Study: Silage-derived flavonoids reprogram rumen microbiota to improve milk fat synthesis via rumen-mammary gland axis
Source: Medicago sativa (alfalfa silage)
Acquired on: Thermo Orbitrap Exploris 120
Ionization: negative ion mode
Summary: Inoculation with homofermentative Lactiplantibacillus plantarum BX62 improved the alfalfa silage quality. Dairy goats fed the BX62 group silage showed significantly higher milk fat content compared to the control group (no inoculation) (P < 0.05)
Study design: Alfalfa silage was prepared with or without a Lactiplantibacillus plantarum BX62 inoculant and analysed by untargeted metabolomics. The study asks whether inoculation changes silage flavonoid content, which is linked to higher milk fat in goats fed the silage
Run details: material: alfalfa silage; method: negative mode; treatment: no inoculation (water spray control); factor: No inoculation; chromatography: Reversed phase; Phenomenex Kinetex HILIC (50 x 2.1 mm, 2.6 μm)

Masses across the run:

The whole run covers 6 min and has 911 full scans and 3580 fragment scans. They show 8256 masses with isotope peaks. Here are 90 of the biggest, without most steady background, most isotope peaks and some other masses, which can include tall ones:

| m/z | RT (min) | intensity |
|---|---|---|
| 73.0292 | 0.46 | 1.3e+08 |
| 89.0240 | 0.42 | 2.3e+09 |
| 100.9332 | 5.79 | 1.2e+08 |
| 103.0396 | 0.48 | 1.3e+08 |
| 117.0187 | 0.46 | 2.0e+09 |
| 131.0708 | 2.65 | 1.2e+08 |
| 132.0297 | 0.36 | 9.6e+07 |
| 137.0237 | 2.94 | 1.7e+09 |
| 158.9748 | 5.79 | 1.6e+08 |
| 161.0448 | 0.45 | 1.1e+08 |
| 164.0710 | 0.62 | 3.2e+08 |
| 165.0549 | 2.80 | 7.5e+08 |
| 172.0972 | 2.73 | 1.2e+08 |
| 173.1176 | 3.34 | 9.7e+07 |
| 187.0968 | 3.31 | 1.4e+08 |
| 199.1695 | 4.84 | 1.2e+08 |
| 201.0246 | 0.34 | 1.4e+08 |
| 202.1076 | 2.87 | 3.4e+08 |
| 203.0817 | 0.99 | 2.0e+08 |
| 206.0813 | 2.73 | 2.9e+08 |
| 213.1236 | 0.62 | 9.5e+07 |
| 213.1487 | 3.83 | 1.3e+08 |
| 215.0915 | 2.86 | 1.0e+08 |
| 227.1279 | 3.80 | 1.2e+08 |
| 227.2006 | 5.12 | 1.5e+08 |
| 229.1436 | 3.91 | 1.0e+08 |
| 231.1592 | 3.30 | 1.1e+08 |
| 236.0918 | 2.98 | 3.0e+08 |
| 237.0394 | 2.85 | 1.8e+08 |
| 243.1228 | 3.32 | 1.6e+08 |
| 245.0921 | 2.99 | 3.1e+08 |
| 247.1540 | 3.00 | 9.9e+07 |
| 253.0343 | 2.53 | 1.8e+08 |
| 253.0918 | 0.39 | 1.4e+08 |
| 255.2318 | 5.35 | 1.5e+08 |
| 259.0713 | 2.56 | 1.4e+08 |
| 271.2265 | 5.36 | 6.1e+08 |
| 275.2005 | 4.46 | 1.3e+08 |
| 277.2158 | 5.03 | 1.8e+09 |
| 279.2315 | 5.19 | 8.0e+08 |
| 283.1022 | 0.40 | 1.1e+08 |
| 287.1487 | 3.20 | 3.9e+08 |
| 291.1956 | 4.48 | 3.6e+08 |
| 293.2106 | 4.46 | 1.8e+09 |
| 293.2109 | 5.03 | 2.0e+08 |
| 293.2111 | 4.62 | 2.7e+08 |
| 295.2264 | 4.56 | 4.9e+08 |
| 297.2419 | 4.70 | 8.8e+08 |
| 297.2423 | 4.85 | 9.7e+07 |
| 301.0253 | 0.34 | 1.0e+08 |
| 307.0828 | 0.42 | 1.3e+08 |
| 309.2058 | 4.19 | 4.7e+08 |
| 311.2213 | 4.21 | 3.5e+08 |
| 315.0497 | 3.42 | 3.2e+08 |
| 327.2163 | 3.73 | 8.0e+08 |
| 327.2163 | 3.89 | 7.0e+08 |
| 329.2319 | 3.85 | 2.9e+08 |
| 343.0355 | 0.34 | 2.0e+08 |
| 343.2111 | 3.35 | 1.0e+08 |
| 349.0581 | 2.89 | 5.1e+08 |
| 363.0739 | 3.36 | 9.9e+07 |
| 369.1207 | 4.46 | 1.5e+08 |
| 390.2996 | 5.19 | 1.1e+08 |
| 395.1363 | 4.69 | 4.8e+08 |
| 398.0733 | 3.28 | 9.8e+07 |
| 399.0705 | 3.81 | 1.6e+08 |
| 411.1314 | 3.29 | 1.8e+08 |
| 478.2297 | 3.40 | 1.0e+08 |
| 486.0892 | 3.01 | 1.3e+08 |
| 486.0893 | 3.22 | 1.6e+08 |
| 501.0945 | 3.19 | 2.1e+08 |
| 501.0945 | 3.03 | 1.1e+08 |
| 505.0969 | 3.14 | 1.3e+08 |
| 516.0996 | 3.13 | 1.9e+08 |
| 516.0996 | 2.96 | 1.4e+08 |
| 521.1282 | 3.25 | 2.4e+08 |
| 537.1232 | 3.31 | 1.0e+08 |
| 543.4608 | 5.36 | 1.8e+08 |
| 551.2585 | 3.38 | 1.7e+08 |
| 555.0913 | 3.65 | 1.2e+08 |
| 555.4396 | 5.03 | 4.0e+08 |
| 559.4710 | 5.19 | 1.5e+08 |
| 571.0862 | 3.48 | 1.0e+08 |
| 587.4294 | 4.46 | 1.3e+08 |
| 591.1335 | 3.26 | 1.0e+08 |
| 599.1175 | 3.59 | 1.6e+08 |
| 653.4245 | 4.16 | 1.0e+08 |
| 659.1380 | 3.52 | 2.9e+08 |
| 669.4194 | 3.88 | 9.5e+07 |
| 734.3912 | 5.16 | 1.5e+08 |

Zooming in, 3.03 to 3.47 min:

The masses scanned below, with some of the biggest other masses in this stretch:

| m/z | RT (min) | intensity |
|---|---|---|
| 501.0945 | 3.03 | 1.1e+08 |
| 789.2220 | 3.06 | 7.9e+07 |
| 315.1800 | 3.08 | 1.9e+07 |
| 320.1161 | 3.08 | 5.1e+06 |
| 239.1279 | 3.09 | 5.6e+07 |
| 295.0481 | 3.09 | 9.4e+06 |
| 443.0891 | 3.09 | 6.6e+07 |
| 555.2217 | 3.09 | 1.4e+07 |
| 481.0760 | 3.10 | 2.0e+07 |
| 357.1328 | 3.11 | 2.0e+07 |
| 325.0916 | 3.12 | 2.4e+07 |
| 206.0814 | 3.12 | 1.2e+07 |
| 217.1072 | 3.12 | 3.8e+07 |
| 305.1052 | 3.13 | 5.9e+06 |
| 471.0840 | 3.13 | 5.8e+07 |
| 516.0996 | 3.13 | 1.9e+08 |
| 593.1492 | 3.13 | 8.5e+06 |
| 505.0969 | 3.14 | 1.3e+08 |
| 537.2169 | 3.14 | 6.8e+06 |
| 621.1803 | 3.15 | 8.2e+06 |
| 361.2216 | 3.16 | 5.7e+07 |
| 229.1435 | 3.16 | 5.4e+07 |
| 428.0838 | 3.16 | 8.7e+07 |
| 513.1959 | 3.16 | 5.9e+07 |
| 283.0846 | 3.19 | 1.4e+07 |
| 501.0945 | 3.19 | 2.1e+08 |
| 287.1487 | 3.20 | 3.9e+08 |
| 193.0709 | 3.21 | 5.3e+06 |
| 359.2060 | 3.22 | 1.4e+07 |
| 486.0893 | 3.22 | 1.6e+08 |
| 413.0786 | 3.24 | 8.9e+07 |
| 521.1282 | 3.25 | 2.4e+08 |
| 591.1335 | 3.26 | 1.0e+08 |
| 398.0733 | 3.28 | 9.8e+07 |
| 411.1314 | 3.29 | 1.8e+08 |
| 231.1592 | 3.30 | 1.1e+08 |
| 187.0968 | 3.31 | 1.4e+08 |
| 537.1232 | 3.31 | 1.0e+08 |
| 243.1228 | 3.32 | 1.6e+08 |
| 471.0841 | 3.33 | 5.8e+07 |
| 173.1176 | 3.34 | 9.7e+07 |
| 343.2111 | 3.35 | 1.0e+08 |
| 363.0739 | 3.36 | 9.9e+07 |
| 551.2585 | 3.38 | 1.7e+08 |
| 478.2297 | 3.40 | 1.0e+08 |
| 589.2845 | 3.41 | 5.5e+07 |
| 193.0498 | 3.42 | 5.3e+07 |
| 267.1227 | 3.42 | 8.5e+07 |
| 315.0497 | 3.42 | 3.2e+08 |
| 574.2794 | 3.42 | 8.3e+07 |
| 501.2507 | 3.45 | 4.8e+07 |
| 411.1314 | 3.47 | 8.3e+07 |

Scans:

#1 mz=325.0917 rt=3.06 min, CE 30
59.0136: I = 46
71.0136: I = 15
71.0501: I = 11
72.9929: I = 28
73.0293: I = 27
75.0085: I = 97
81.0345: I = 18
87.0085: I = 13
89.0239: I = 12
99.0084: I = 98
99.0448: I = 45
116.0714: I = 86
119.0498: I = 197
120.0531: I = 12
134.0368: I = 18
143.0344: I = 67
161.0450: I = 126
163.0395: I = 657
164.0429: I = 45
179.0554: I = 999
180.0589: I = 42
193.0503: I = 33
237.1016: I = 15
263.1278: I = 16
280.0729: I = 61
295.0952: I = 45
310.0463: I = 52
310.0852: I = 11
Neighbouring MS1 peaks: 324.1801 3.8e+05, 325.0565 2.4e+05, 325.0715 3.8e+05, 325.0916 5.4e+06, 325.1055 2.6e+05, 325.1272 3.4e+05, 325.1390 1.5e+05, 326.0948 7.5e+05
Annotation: Ion C15H17O8-, likely [M-H]- of C15H18O8; structure open.
Peaks:
179.0554: C6H11O6- (C9H6O2 lost)
163.0395: C9H7O3- (C6H10O5 lost)
161.0450: C6H9O5- (C9H8O3 lost)
143.0344: C6H7O4- (C9H10O4 lost)
119.0498: C8H7O-
99.0448: C5H7O2-
99.0084: C4H3O3-
75.0085: C2H3O3-
59.0136: C2H3O2-

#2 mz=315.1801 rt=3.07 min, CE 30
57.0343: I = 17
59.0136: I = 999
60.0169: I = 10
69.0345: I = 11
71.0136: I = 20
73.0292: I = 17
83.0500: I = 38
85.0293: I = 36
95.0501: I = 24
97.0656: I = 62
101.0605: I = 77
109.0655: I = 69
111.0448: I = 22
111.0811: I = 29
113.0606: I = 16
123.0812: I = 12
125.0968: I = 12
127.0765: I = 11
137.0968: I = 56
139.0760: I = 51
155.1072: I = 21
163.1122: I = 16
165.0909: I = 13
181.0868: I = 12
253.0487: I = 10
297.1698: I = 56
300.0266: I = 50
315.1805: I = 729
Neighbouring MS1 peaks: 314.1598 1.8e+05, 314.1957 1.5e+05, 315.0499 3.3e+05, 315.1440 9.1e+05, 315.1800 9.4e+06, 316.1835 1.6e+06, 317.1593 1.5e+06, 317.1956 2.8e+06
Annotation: Ion C16H27O6-, likely [M-H]- of C16H28O6; structure open.
Peaks:
315.1805: C16H27O6- (precursor)
297.1698: C16H25O5- (H2O lost)
139.0760: C8H11O2- (C8H16O4 lost)
137.0968: C9H13O- (C7H14O5 lost)
109.0655: C7H9O-
101.0605: C5H9O2-
97.0656: C6H9O-
59.0136: C2H3O2-

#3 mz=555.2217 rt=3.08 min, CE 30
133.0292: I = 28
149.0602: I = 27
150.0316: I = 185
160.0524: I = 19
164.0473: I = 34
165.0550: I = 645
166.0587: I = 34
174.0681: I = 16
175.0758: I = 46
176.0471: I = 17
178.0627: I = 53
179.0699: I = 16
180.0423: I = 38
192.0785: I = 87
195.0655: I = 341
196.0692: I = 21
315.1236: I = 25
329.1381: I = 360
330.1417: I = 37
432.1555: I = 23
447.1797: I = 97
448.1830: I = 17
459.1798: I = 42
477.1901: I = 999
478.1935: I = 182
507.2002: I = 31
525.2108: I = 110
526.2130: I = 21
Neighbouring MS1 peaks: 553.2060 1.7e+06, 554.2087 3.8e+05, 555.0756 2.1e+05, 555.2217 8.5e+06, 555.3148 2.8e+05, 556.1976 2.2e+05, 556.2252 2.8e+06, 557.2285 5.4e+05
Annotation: Ion C30H35O10-, likely [M-H]- of C30H36O10; structure open.
Chance of each structure for C30H36O10 [M-H]-:
COc1cc(C(O)C(CO)Oc2ccc(CC3COC(c4ccc(O)c(OC)c4)C3CO)cc2OC)ccc1O: 0.09
COc1cc(CC2COC(c3ccc(OC(CO)C(O)c4ccc(O)c(OC)c4)c(OC)c3)C2CO)ccc1O: 0.07
something else: 0.84
Peaks:
525.2108: C29H33O9- (CH2O lost)
477.1901: C28H29O7- (C2H6O3 lost)
459.1798: C28H27O6-
447.1797: C27H27O6- (C3H8O4 lost)
329.1381: C19H21O5-
195.0655: C10H11O4-
175.0758: C11H11O2-
165.0550: C9H9O3-
150.0316: C8H6O3-•

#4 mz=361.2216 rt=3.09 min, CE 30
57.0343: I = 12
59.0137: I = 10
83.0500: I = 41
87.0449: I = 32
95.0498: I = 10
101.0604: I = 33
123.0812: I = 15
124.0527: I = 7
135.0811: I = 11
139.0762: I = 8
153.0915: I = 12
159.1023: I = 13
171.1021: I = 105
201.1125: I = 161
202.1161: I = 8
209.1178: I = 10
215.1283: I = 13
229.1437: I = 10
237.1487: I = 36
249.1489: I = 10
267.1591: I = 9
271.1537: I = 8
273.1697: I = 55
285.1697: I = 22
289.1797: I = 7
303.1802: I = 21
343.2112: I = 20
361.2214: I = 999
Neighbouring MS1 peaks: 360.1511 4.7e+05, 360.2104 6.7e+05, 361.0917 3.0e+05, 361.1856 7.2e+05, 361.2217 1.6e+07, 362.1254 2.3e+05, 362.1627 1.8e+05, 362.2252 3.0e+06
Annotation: Ion C18H33O7-, likely [M-H]- of C18H34O7; structure open.
Peaks:
361.2214: C18H33O7- (precursor)
343.2112: C18H31O6- (H2O lost)
303.1802: C15H27O6- (C3H6O lost)
289.1797: C18H25O3-
285.1697: C15H25O5- (C3H8O2 lost)
273.1697: C14H25O5- (C4H8O2 lost)
271.1537: C14H23O5- (C4H10O2 lost)
267.1591: C15H23O4-
249.1489: C15H21O3-
229.1437: C12H21O4- (C6H12O3 lost)
215.1283: C11H19O4- (C7H14O3 lost)
201.1125: C10H17O4- (C8H16O3 lost)
171.1021: C9H15O3- (C9H18O4 lost)
159.1023: C8H15O3-
153.0915: C9H13O2-
139.0762: C8H11O2-
135.0811: C9H11O-
123.0812: C8H11O-
101.0604: C5H9O2-
95.0498: C6H7O-
87.0449: C4H7O2-
83.0500: C5H7O-
59.0137: C2H3O2-
57.0343: C3H5O-

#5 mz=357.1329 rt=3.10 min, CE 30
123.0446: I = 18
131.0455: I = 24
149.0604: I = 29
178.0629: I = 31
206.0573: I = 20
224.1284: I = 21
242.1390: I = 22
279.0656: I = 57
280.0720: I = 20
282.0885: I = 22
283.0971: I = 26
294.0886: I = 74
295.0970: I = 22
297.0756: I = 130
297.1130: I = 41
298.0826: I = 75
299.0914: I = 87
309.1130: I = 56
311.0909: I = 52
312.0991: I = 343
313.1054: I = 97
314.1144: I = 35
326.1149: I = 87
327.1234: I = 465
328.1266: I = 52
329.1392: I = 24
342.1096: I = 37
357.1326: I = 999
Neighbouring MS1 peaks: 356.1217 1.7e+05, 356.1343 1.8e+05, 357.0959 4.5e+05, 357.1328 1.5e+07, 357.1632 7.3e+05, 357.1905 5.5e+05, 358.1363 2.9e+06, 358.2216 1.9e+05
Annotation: Ion C20H21O6-, likely [M-H]- of C20H22O6; structure open.
Peaks:
357.1326: C20H21O6- (precursor)
329.1392: C19H21O5- (CO lost)
327.1234: C19H19O5- (CH2O lost)
326.1149: C19H18O5-•
312.0991: C18H16O5-•
311.0909: C18H15O5- (C2H6O lost)
309.1130: C19H17O4- (CH4O2 lost)
299.0914: C17H15O5- (C3H6O lost)
298.0826: C17H14O5-•
297.1130: C18H17O4- (C2H4O2 lost)
297.0756: C17H13O5- (C3H8O lost)
295.0970: C18H15O4- (C2H6O2 lost)
294.0886: C18H14O4-•
283.0971: C17H15O4- (C3H6O2 lost)
279.0656: C17H11O4-
149.0604: C9H9O2-

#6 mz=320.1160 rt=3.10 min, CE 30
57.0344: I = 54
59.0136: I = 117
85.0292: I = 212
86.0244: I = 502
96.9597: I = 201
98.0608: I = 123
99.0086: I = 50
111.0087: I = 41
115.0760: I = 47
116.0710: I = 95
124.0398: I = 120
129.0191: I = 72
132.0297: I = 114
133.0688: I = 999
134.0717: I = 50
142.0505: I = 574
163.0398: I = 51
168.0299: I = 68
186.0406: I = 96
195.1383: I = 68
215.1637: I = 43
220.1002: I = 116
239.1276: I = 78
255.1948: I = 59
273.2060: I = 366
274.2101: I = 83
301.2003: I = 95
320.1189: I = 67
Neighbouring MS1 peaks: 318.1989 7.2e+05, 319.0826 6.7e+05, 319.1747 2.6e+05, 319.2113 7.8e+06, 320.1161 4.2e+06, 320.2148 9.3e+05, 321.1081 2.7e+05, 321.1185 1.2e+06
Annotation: Formula candidates: C13H22NO6S- 0.90. Top candidate: [M-H]- of C13H23NO6S. If C13H22NO6S-: assigned product ions: 239.1276 C13H19O4-, 220.1002 C9H18NO3S-, 195.1383 C12H19O2-, 186.0406 C7H8NO5-, 168.0299 C7H6NO4-, 163.0398 C9H7O3-, 142.0505 C6H8NO3-, 133.0688 C6H13OS-, 132.0297 C4H6NO4-, 129.0191 C5H5O4-, 124.0398 C6H6NO2-, 116.0710 C5H10NO2-, 115.0760 C6H11O2-, 111.0087 C5H3O3-, 99.0086 C4H3O3-, 98.0608 C5H8NO-, 96.9597 HO4S-, 86.0244 C3H4NO2-, 85.0292 C4H5O2-, 59.0136 C2H3O2-, 57.0344 C3H5O-. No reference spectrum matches.

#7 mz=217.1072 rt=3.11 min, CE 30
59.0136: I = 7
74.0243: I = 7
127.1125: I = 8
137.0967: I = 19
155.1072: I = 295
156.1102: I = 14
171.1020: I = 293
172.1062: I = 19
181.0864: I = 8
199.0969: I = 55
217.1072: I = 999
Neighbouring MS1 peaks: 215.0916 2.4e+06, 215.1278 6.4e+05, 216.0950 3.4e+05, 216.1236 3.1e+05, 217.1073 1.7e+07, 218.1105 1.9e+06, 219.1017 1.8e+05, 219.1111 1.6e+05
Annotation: Ion formula C10H17O5-; adduct and structure open.
Peaks:
217.1072: C10H17O5- (precursor)
199.0969: C10H15O4- (H2O lost)
171.1020: C9H15O3- (CH2O2 lost)
155.1072: C9H15O2- (CH2O3 lost)
137.0967: C9H13O- (CH4O4 lost)

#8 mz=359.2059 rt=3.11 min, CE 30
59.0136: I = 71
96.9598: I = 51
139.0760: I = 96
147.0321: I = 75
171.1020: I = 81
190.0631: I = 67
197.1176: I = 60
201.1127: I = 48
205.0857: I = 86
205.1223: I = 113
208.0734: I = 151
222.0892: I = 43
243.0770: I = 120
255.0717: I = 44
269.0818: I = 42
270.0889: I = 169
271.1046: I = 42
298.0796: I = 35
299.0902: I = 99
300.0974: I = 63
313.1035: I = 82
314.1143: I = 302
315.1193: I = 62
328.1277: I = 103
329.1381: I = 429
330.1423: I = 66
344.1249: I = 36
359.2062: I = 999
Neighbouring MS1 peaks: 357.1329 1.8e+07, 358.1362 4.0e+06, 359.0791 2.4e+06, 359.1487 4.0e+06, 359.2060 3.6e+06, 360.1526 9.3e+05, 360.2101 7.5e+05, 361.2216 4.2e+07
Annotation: Ion formula C18H31O7-; adduct and structure open. This scan alone may not settle the call. The spectrum may be mixed.

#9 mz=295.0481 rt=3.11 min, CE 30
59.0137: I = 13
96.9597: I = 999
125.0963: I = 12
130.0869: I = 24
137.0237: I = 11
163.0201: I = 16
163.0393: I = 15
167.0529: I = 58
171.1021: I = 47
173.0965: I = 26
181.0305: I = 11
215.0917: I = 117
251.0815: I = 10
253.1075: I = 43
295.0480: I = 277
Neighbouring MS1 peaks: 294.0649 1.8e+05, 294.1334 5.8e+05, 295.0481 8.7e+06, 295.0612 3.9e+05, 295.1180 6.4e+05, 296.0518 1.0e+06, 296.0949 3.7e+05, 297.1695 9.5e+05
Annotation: Ion C10H15O8S-, likely [M-H]- of C10H16O8S; structure open.
Peaks:
295.0480: C10H15O8S- (precursor)
215.0917: C10H15O5- (SO3 lost)
171.1021: C9H15O3- (CO5S lost)
96.9597: HO4S- (C10H14O4 lost)

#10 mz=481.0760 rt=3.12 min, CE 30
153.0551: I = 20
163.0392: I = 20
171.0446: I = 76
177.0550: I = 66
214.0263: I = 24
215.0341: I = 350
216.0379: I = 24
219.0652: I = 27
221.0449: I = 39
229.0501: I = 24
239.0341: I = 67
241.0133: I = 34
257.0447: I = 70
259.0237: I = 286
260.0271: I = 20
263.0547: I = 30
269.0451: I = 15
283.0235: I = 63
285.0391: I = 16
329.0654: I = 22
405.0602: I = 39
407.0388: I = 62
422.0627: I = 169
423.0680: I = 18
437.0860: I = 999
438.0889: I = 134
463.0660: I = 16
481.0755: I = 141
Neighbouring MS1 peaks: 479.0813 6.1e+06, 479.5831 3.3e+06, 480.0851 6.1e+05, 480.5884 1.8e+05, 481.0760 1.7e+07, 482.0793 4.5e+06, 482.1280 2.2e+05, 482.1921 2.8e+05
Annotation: Ion C24H17O11-, likely [M-H]- of C24H18O11; structure open.
Peaks:
481.0755: C24H17O11- (precursor)
437.0860: C23H17O9- (CO2 lost)
422.0627: C22H14O9-•
407.0388: C21H11O9- (C3H6O2 lost)
259.0237: C13H7O6-
257.0447: C14H9O5-
215.0341: C12H7O4-
177.0550: C10H9O3-
171.0446: C11H7O2-

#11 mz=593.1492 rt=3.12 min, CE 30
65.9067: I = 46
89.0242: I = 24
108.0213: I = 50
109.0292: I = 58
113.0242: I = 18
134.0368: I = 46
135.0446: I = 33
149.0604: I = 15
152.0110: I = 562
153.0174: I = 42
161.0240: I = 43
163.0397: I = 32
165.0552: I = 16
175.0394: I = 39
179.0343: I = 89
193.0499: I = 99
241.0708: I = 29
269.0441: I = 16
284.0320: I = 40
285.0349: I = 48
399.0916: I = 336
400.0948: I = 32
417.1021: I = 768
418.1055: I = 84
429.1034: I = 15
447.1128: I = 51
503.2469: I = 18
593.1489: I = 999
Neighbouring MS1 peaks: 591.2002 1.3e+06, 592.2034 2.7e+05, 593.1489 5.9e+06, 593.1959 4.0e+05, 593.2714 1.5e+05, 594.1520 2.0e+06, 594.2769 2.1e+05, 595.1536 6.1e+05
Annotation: Ion C27H29O15-, likely [M-H]- of C27H30O15; structure open. Likely class: Organooxygen compounds.
Chance of each structure for C27H30O15 [M-H]-:
COc1cc(C=CC(=O)OCC2(O)COC(OC3C(Oc4ccc(O)c(C(=O)O)c4)OCC(O)C3O)C2O)ccc1O (in silico): 0.10
something else: 0.90
Peaks:
593.1489: C27H29O15- (precursor)
447.1128: C18H23O13- (C9H6O2 lost)
417.1021: C17H21O12- (C10H8O3 lost)
399.0916: C17H19O11- (C10H10O4 lost)
193.0499: C10H9O4-
179.0343: C9H7O4-
175.0394: C10H7O3-
163.0397: C9H7O3-
161.0240: C9H5O3-
152.0110: C7H4O4-•
135.0446: C8H7O2-
109.0292: C6H5O2-

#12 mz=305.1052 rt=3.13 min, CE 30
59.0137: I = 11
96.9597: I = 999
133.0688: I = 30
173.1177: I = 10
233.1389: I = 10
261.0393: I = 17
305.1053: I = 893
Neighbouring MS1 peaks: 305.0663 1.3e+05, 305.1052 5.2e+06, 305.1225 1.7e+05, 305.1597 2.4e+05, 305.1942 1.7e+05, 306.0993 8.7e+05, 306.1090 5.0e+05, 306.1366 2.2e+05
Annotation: Ion formula probably C13H21O6S-.
Peaks:
305.1053: C13H21O6S- (precursor)
96.9597: HO4S-

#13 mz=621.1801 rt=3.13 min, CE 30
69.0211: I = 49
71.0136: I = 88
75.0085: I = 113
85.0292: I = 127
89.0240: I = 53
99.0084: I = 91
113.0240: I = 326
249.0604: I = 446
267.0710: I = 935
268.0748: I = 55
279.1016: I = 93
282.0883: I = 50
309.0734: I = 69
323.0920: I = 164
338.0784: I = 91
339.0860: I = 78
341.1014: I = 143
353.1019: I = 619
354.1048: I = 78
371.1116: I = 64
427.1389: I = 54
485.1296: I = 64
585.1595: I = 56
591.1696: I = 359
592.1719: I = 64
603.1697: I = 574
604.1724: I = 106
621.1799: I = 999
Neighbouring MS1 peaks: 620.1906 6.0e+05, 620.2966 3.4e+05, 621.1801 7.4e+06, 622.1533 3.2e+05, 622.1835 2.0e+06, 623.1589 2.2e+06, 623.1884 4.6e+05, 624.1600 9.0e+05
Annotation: Ion formula C29H33O15-; adduct and structure open.
Peaks:
621.1799: C29H33O15- (precursor)
603.1697: C29H31O14- (H2O lost)
591.1696: C28H31O14- (CH2O lost)
585.1595: C29H29O13- (2 H2O lost)
485.1296: C21H25O13- (C8H8O2 lost)
427.1389: C23H23O8- (C6H10O7 lost)
371.1116: C20H19O7-
353.1019: C20H17O6-
341.1014: C19H17O6-
339.0860: C19H15O6-
323.0920: C19H15O5-
279.1016: C18H15O3-
267.0710: C9H15O9-
249.0604: C9H13O8-
113.0240: C5H5O3-
99.0084: C4H3O3-
89.0240: C3H5O3-
85.0292: C4H5O2-
75.0085: C2H3O3-
71.0136: C3H3O2-

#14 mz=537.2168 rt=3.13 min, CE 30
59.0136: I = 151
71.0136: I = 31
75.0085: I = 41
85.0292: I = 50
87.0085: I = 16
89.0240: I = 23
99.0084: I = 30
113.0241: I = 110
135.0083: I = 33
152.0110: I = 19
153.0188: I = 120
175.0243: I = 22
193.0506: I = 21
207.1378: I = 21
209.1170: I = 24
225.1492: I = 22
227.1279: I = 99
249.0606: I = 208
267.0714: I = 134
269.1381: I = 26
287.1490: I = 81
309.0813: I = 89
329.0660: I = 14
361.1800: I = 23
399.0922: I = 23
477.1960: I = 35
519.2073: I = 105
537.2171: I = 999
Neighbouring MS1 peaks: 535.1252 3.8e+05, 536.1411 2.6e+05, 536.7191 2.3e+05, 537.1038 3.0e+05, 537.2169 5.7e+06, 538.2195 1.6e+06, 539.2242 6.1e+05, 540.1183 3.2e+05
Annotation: Ion formula C23H37O14-; adduct and structure open.
Peaks:
537.2171: C23H37O14- (precursor)
519.2073: C23H35O13- (H2O lost)
477.1960: C21H33O12- (C2H4O2 lost)
309.0813: C11H17O10-
287.1490: C14H23O6-
269.1381: C14H21O5-
267.0714: C9H15O9-
249.0606: C9H13O8-
227.1279: C12H19O4-
225.1492: C13H21O3-
209.1170: C12H17O3-
207.1378: C13H19O2-
193.0506: C10H9O4-
175.0243: C6H7O6-
153.0188: C7H5O4-
113.0241: C5H5O3-
99.0084: C4H3O3-
89.0240: C3H5O3-
87.0085: C3H3O3-
85.0292: C4H5O2-
75.0085: C2H3O3-
71.0136: C3H3O2-
59.0136: C2H3O2-

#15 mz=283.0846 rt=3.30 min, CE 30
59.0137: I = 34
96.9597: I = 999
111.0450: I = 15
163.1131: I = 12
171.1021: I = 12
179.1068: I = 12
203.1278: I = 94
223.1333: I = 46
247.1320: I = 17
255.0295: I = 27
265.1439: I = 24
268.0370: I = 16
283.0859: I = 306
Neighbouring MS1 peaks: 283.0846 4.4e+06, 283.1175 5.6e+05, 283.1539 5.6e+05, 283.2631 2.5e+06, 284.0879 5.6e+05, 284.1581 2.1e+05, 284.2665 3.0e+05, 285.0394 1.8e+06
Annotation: Ion C10H19O7S-, likely [M-H]- of C10H20O7S; structure open.
Peaks:
283.0859: C10H19O7S- (precursor)
203.1278: C10H19O4- (SO3 lost)
96.9597: HO4S- (C10H18O3 lost)

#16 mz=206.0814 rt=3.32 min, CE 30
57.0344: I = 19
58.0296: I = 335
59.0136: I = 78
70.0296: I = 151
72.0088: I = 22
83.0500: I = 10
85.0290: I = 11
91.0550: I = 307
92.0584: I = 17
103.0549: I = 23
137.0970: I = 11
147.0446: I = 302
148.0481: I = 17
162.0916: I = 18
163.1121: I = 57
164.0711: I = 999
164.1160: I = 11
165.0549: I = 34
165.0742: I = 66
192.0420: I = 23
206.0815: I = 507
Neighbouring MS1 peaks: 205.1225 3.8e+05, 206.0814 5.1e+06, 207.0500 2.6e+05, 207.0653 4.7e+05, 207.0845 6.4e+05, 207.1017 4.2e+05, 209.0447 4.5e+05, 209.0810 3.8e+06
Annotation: Level 2: N-acetylphenylalanine | C11H13NO3 | [M-H]- | CC(=O)NC(Cc1ccccc1)C(=O)O.
Peaks:
206.0815: C11H12NO3- (precursor)
164.0711: C9H10NO2- (C2H2O lost)
147.0446: C9H7O2- (*C(Cc1ccccc1)C(=O)O)
91.0550: C7H7- (*Cc1ccccc1)
70.0296: C3H4NO- (C8H8O2 lost)
58.0296: C2H4NO- (C9H8O2 lost)

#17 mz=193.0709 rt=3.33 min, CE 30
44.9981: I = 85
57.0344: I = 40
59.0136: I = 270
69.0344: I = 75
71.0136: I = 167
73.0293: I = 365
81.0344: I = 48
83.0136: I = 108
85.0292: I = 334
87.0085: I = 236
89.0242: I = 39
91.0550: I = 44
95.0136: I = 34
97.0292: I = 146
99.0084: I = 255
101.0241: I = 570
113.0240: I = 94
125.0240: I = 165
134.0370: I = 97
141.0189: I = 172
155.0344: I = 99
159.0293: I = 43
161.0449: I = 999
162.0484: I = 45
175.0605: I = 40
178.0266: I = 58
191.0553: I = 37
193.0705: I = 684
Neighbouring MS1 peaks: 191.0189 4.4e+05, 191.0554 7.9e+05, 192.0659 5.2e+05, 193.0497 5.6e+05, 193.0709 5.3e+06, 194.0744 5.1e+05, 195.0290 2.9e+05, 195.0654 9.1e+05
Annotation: Level 3: C7H14O6 | [M-H]- | Quebrachitol or isomer | COC1C(O)C(O)C(O)C(O)C1O No standard was run, so an isomer is possible.
Peaks:
193.0705: C7H13O6- (precursor)
175.0605: C7H11O5- (H2O lost)
161.0449: C6H9O5- (CH4O lost)
159.0293: C6H7O5-
141.0189: C6H5O4-
125.0240: C6H5O3-
113.0240: C5H5O3-
101.0241: C4H5O3- (C3H8O3 lost)
99.0084: C4H3O3-
97.0292: C5H5O2-
95.0136: C5H3O2-
87.0085: C3H3O3- (C4H10O3 lost)
85.0292: C4H5O2- (C3H8O4 lost)
83.0136: C4H3O2-
81.0344: C5H5O-
73.0293: C3H5O2- (C4H8O4 lost)
71.0136: C3H3O2- (C4H10O4 lost)
69.0344: C4H5O- (C3H8O5 lost)
59.0136: C2H3O2- (C5H10O4 lost)
57.0344: C3H5O- (C4H8O5 lost)

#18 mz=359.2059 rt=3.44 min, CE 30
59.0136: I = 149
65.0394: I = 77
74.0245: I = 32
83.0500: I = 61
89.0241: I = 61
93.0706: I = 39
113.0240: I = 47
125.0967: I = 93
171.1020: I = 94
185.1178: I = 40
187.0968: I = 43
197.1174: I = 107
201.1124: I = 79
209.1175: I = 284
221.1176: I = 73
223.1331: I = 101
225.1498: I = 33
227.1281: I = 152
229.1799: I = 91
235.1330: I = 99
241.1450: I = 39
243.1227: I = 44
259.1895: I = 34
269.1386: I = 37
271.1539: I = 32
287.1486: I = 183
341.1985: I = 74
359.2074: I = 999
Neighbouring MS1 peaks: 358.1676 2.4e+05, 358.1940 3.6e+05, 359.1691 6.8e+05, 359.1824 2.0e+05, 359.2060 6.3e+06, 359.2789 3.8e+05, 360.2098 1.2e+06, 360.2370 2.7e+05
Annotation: Ion formula C18H31O7-; adduct and structure open.
Peaks:
359.2074: C18H31O7- (precursor)
287.1486: C14H23O6- (C4H8O lost)
271.1539: C14H23O5- (C4H8O2 lost)
269.1386: C14H21O5- (C4H10O2 lost)
243.1227: C12H19O5- (C6H12O2 lost)
229.1799: C13H25O3- (C5H6O4 lost)
227.1281: C12H19O4- (C6H12O3 lost)
223.1331: C13H19O3- (C5H12O4 lost)
209.1175: C12H17O3- (C6H14O4 lost)
201.1124: C10H17O4- (C8H14O3 lost)
197.1174: C11H17O3- (C7H14O4 lost)
187.0968: C9H15O4- (C9H16O3 lost)
185.1178: C10H17O3- (C8H14O4 lost)
171.1020: C9H15O3- (C9H16O4 lost)
125.0967: C8H13O-
113.0240: C5H5O3-
93.0706: C7H9-
89.0241: C3H5O3-
83.0500: C5H7O-
65.0394: C5H5-
59.0136: C2H3O2-

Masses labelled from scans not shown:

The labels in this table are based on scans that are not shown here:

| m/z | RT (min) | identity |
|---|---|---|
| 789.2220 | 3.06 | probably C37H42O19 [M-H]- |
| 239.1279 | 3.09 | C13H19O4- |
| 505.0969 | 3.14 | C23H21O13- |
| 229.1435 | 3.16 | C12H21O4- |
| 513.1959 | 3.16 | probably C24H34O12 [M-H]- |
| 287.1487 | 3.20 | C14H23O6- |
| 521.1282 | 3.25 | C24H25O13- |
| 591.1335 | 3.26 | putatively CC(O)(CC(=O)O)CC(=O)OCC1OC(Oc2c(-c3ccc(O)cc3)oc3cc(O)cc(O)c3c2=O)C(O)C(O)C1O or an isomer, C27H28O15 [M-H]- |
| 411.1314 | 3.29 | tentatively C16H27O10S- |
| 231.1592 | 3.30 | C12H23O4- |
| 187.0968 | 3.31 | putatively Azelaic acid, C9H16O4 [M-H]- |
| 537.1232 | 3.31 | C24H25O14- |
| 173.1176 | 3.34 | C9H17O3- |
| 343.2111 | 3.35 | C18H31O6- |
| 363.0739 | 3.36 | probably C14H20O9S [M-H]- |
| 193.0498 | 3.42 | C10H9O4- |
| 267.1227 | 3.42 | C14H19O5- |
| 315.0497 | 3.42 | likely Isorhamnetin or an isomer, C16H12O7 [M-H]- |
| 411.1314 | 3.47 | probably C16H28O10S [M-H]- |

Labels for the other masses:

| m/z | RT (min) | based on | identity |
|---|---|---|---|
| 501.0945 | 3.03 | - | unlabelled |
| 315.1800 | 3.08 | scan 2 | probably C16H28O6 [M-H]- |
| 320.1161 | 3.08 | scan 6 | unlabelled |
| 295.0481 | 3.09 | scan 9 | probably C10H16O8S [M-H]- |
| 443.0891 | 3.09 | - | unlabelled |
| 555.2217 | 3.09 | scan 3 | probably C30H36O10 [M-H]- |
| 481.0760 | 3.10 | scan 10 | probably C24H18O11 [M-H]- |
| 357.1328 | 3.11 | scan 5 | probably C20H22O6 [M-H]- |
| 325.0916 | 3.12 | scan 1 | probably C15H18O8 [M-H]- |
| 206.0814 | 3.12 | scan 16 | putatively N-acetylphenylalanine, C11H13NO3 [M-H]- |
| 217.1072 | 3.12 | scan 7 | C10H17O5- |
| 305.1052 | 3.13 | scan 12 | tentatively C13H21O6S- |
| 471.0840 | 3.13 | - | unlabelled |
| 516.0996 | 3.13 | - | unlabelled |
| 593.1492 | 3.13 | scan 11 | probably C27H30O15 [M-H]- |
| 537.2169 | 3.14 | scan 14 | C23H37O14- |
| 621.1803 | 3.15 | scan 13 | C29H33O15- |
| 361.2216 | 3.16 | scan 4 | probably C18H34O7 [M-H]- |
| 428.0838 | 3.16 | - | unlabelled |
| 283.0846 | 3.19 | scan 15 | probably C10H20O7S [M-H]- |
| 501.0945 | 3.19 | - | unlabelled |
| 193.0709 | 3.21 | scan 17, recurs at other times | tentatively Quebrachitol or an isomer, C7H14O6 [M-H]- (perhaps background, or a peak's tail) |
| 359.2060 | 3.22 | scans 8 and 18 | probably C18H31O7- (the spectrum may be mixed) |
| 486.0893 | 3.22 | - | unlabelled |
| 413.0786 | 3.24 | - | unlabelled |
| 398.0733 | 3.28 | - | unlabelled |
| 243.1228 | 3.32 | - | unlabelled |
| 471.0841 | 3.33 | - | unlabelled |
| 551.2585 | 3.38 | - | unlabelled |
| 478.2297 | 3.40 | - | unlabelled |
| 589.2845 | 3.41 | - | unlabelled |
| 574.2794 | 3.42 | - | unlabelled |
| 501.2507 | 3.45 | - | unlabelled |